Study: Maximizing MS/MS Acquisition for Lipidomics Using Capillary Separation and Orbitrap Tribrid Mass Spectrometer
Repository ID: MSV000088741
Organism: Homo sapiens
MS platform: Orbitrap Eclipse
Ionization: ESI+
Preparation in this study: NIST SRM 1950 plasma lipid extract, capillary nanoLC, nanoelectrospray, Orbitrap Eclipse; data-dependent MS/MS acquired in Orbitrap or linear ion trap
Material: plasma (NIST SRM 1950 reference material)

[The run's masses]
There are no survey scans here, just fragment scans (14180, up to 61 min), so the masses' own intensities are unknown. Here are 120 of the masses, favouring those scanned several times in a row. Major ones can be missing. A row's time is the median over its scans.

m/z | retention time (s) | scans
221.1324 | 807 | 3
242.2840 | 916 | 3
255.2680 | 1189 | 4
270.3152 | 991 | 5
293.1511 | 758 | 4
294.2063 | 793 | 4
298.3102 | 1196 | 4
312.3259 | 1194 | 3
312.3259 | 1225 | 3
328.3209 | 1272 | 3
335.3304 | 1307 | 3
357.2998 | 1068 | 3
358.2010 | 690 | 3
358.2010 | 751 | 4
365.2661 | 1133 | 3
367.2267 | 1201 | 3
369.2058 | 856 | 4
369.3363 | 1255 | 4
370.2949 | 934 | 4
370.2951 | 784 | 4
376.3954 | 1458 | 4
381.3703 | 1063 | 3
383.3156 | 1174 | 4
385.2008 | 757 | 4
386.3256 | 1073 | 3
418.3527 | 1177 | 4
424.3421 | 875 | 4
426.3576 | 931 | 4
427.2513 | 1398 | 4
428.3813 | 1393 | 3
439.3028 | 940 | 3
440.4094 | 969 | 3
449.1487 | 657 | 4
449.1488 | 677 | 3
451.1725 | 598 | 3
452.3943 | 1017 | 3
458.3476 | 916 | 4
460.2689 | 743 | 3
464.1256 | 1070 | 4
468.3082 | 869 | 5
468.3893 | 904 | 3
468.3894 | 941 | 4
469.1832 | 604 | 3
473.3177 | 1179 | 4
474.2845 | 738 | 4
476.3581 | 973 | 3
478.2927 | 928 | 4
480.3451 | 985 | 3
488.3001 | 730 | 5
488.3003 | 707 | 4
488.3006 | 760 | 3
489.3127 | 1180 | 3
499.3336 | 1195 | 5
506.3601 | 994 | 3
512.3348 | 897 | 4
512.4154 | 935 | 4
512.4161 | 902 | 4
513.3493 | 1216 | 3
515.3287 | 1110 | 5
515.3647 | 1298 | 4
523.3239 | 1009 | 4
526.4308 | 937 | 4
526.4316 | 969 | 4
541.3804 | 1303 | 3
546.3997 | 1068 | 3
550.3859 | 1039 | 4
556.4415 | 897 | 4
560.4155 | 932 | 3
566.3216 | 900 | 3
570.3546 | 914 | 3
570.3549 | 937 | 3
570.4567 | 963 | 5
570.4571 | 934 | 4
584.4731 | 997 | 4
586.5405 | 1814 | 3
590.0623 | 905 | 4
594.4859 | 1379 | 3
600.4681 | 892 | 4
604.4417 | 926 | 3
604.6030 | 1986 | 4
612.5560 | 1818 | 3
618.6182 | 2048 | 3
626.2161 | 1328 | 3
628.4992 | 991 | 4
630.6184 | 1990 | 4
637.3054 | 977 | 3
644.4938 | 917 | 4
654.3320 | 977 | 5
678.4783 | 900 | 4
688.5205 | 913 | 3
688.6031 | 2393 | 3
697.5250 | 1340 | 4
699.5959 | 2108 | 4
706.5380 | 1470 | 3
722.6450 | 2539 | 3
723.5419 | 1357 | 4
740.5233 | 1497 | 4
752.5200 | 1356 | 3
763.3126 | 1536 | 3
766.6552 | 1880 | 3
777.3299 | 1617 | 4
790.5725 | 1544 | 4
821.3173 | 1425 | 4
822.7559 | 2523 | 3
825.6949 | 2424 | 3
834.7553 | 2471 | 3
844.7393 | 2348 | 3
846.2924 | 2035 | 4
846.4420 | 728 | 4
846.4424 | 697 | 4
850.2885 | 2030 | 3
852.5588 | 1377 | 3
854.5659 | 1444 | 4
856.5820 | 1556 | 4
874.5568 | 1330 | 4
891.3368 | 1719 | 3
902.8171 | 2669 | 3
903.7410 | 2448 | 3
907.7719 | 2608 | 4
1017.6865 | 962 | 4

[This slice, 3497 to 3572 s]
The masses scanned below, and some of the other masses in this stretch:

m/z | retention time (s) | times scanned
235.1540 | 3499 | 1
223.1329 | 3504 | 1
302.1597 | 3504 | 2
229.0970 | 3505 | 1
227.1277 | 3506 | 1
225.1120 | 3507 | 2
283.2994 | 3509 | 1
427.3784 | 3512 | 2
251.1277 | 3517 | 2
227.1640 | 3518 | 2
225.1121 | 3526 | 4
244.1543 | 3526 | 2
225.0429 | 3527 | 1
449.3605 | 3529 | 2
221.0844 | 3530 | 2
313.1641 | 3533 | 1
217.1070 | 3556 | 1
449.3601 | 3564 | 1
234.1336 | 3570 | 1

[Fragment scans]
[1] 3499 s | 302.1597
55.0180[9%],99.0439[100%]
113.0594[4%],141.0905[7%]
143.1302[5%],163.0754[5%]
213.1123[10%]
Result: Ion formula C14H24NO6+; adduct and structure open. Estimated probability 0.99.
Fragment ions: 213.1123 = C11H17O4+ loss of C3H7NO2 | 163.0754 = C10H11O2+ | 141.0905 = C8H13O2+ | 113.0594 = C6H9O2+ | 99.0439 = C5H7O2+ | 55.0180 = C3H3O+

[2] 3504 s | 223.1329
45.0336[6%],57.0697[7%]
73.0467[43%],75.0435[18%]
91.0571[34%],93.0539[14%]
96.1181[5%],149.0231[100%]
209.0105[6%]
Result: By mass alone: 93.0539 C3H9O3+, 75.0435 C3H7O2+, 57.0697 C4H9+, 45.0336 C2H5O+. No confident formula. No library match.

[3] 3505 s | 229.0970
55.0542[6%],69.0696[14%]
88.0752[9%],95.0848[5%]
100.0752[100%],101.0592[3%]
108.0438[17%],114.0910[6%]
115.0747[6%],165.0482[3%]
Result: Precursor ion composition C13H13N2O2+; no structure assigned.
Fragment ions: 108.0438 = C6H6NO+ | 69.0696 = C5H9+ | 55.0542 = C4H7+

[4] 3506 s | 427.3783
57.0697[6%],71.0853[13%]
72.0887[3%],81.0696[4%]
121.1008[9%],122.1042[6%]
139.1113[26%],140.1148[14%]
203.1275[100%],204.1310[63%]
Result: Likely formula C26H50O4 ([M+H]+, ion C26H51O4+). Estimated probability 0.99.
Fragment ions: 203.1275 = C10H19O4+ | 139.1113 = C9H15O+ | 121.1008 = C9H13+ | 71.0853 = C5H11+ | 57.0697 = C4H9+

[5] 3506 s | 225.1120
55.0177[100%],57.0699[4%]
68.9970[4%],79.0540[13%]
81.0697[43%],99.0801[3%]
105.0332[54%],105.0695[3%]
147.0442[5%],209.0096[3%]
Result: Ion formula C12H17O4+; adduct and structure open. Estimated probability 0.99.
Fragment ions: 147.0442 = C9H7O2+ | 105.0332 = C7H5O+ | 81.0697 = C6H9+ | 79.0540 = C6H7+ | 57.0699 = C4H9+ | 55.0177 = C3H3O+

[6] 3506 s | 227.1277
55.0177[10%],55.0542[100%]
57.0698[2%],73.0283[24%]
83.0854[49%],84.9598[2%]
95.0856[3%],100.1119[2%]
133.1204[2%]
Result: Likely formula C12H18O4 ([M+H]+, ion C12H19O4+). Estimated probability 0.99.
Possible structures for C12H18O4 [M+H]+ (probability): 1,6-Bis(acryloyloxy)hexane, C=CC(=O)OCCCCCCOC(=O)C=C (0.49) | (3-methyl-5-prop-2-enoyloxypentyl) prop-2-enoate, C=CC(=O)OCCC(C)CCOC(=O)C=C (0.07) | 2-prop-2-enoyloxyhexyl prop-2-enoate, C=CC(=O)OCC(CCCC)OC(=O)C=C (0.04) | 5-prop-2-enoyloxyhexyl prop-2-enoate, C=CC(=O)OCCCCC(C)OC(=O)C=C (0.04) | something else (0.36)
Fragment ions: 83.0854 = C6H11+ | 73.0283 = C3H5O2+ | 55.0542 = C4H7+ | 55.0177 = C3H3O+

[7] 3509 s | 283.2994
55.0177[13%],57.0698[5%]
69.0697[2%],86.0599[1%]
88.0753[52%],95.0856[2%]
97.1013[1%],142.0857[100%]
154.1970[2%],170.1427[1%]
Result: By mass alone: 55.0177 C3H3O+. No confident formula. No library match.

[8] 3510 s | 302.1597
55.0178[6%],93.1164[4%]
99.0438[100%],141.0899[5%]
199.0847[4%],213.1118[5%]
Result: Likely formula C14H20O6 ([M+NH4]+, ion C14H24NO6+). Estimated probability 0.97.
Fragment ions: 213.1118 = C11H17O4+ loss of C3H7NO2 | 141.0899 = C8H13O2+ | 99.0438 = C5H7O2+ | 55.0178 = C3H3O+

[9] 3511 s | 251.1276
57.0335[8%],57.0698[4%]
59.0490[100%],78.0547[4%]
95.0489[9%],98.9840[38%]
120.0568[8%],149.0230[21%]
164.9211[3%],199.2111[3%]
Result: Likely formula C14H18O4 ([M+H]+, ion C14H19O4+). Estimated probability 0.94.
Possible structures for C14H18O4 [M+H]+ (probability): Dipropyl phthalate, CCCOC(=O)c1ccccc1C(=O)OCCC (0.28) | CC1COC(c2ccc(C3OCC(C)O3)cc2)O1 (0.06) | ethyl 2-(4-acetylphenoxy)-2-methylpropanoate, CCOC(=O)C(C)(C)Oc1ccc(C(C)=O)cc1 (0.03) | CC(C)(O)C(=O)c1ccc(C(=O)C(C)(C)O)cc1 (0.03) | something else (0.60)
Fragment ions: 149.0230 = C8H5O3+ | 95.0489 = C6H7O+ | 59.0490 = C3H7O+ | 57.0698 = C4H9+ | 57.0335 = C3H5O+

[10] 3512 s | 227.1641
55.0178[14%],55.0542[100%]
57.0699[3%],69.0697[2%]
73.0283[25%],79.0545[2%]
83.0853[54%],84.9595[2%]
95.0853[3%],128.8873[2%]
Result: Ion formula C13H23O3+; adduct and structure open. Estimated probability 0.99.
Fragment ions: 83.0853 = C6H11+ | 73.0283 = C3H5O2+ | 55.0542 = C4H7+ | 55.0178 = C3H3O+

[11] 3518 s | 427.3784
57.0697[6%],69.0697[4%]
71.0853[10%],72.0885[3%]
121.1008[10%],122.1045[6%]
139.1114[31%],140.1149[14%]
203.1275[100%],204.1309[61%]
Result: Likely formula C26H50O4 ([M+H]+, ion C26H51O4+). Estimated probability 0.99. Likely class: Fatty Acyls.
Fragment ions: 203.1275 = C10H19O4+ | 139.1114 = C9H15O+ | 121.1008 = C9H13+ | 71.0853 = C5H11+ | 57.0697 = C4H9+

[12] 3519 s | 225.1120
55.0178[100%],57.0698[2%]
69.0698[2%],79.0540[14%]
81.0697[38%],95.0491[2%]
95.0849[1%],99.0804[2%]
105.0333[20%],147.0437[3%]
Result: Ion formula C12H17O4+; adduct and structure open. Estimated probability 0.99.
Fragment ions: 105.0333 = C7H5O+ | 81.0697 = C6H9+ | 79.0540 = C6H7+ | 55.0178 = C3H3O+

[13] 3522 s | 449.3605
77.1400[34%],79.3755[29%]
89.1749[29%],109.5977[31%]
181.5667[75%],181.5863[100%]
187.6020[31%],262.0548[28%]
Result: Ion formula C26H50NaO4+; adduct and structure open. This ion alone may not settle the call. Much of the strong signal is not assigned to this ion.

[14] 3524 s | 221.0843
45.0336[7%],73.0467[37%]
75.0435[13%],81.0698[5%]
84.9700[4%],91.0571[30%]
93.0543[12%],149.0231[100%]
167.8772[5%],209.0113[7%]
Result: By mass alone: 93.0543 C3H9O3+, 75.0435 C3H7O2+, 45.0336 C2H5O+. No confident formula. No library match.

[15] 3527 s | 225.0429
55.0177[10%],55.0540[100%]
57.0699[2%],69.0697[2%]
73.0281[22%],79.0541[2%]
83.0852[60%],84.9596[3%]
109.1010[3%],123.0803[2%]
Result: Ranked ion formulas (unconfirmed): C7H13O6S+, score 0.71. The first would be C7H12O6S as [M+H]+. Under C7H13O6S+: fragments: 83.0852 C6H11+, 73.0281 C3H5O2+, 55.0540 C4H7+, 55.0177 C3H3O+. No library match.

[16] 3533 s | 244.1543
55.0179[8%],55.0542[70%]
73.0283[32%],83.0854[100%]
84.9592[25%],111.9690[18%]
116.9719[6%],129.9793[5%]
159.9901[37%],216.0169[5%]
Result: Ion formula C12H22NO4+; adduct and structure open. This ion alone may not settle the call. Estimated probability 0.97.
Fragment ions: 83.0854 = C6H11+ | 73.0283 = C3H5O2+ | 55.0542 = C4H7+ | 55.0179 = C3H3O+

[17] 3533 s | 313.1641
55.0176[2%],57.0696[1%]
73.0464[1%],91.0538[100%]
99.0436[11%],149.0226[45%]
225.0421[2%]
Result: Ranked ion formulas (unconfirmed): C16H25O6+, score 0.87. The first would be C16H24O6 as [M+H]+. Under C16H25O6+: peaks explained: 149.0226 C8H5O3+, 99.0436 C5H7O2+, 91.0538 C7H7+. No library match.

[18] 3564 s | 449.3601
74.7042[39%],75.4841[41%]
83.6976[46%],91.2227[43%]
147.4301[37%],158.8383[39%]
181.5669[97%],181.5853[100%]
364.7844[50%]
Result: Ion formula C26H50NaO4+; adduct and structure open. This ion alone may not settle the call. Much of the strong signal is not assigned to this ion.

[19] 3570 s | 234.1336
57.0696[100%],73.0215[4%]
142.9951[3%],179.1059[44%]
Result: Ion formula C10H20NO5+; adduct and structure open. Estimated probability 0.96.
Fragment ions: 57.0696 = C4H9+

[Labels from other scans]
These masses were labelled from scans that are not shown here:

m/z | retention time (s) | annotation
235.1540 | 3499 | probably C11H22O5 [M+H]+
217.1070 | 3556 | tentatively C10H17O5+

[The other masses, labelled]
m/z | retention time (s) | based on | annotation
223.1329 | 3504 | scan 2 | not assigned
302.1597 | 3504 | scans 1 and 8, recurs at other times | probably C14H20O6 [M+NH4]+ (perhaps background, or a peak's tail)
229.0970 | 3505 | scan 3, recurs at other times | C13H13N2O2+ (perhaps background, or a peak's tail)
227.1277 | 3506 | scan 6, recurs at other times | probably C12H18O4 [M+H]+ (perhaps background, or a peak's tail)
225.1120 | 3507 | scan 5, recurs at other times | C12H17O4+ (perhaps background, or a peak's tail)
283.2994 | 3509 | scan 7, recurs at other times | not assigned (perhaps background, or a peak's tail)
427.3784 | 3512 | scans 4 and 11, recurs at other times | probably C26H50O4 [M+H]+ (perhaps background, or a peak's tail)
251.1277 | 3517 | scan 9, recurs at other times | probably C14H18O4 [M+H]+ (perhaps background, or a peak's tail)
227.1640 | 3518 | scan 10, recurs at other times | C13H23O3+ (perhaps background, or a peak's tail)
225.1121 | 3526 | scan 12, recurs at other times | C12H17O4+ (perhaps background, or a peak's tail)
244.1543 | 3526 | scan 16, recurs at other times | probably C12H22NO4+ (perhaps background, or a peak's tail)
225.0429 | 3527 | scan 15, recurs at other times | not assigned (perhaps background, or a peak's tail)
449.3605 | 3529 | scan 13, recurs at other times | probably C26H50NaO4+ (the spectrum may be mixed) (perhaps background, or a peak's tail)
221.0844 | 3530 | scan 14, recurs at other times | not assigned (perhaps background, or a peak's tail)
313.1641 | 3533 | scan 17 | not assigned
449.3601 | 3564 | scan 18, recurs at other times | probably C26H50NaO4+ (the spectrum may be mixed) (perhaps background, or a peak's tail)
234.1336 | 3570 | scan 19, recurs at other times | C10H20NO5+ (perhaps background, or a peak's tail)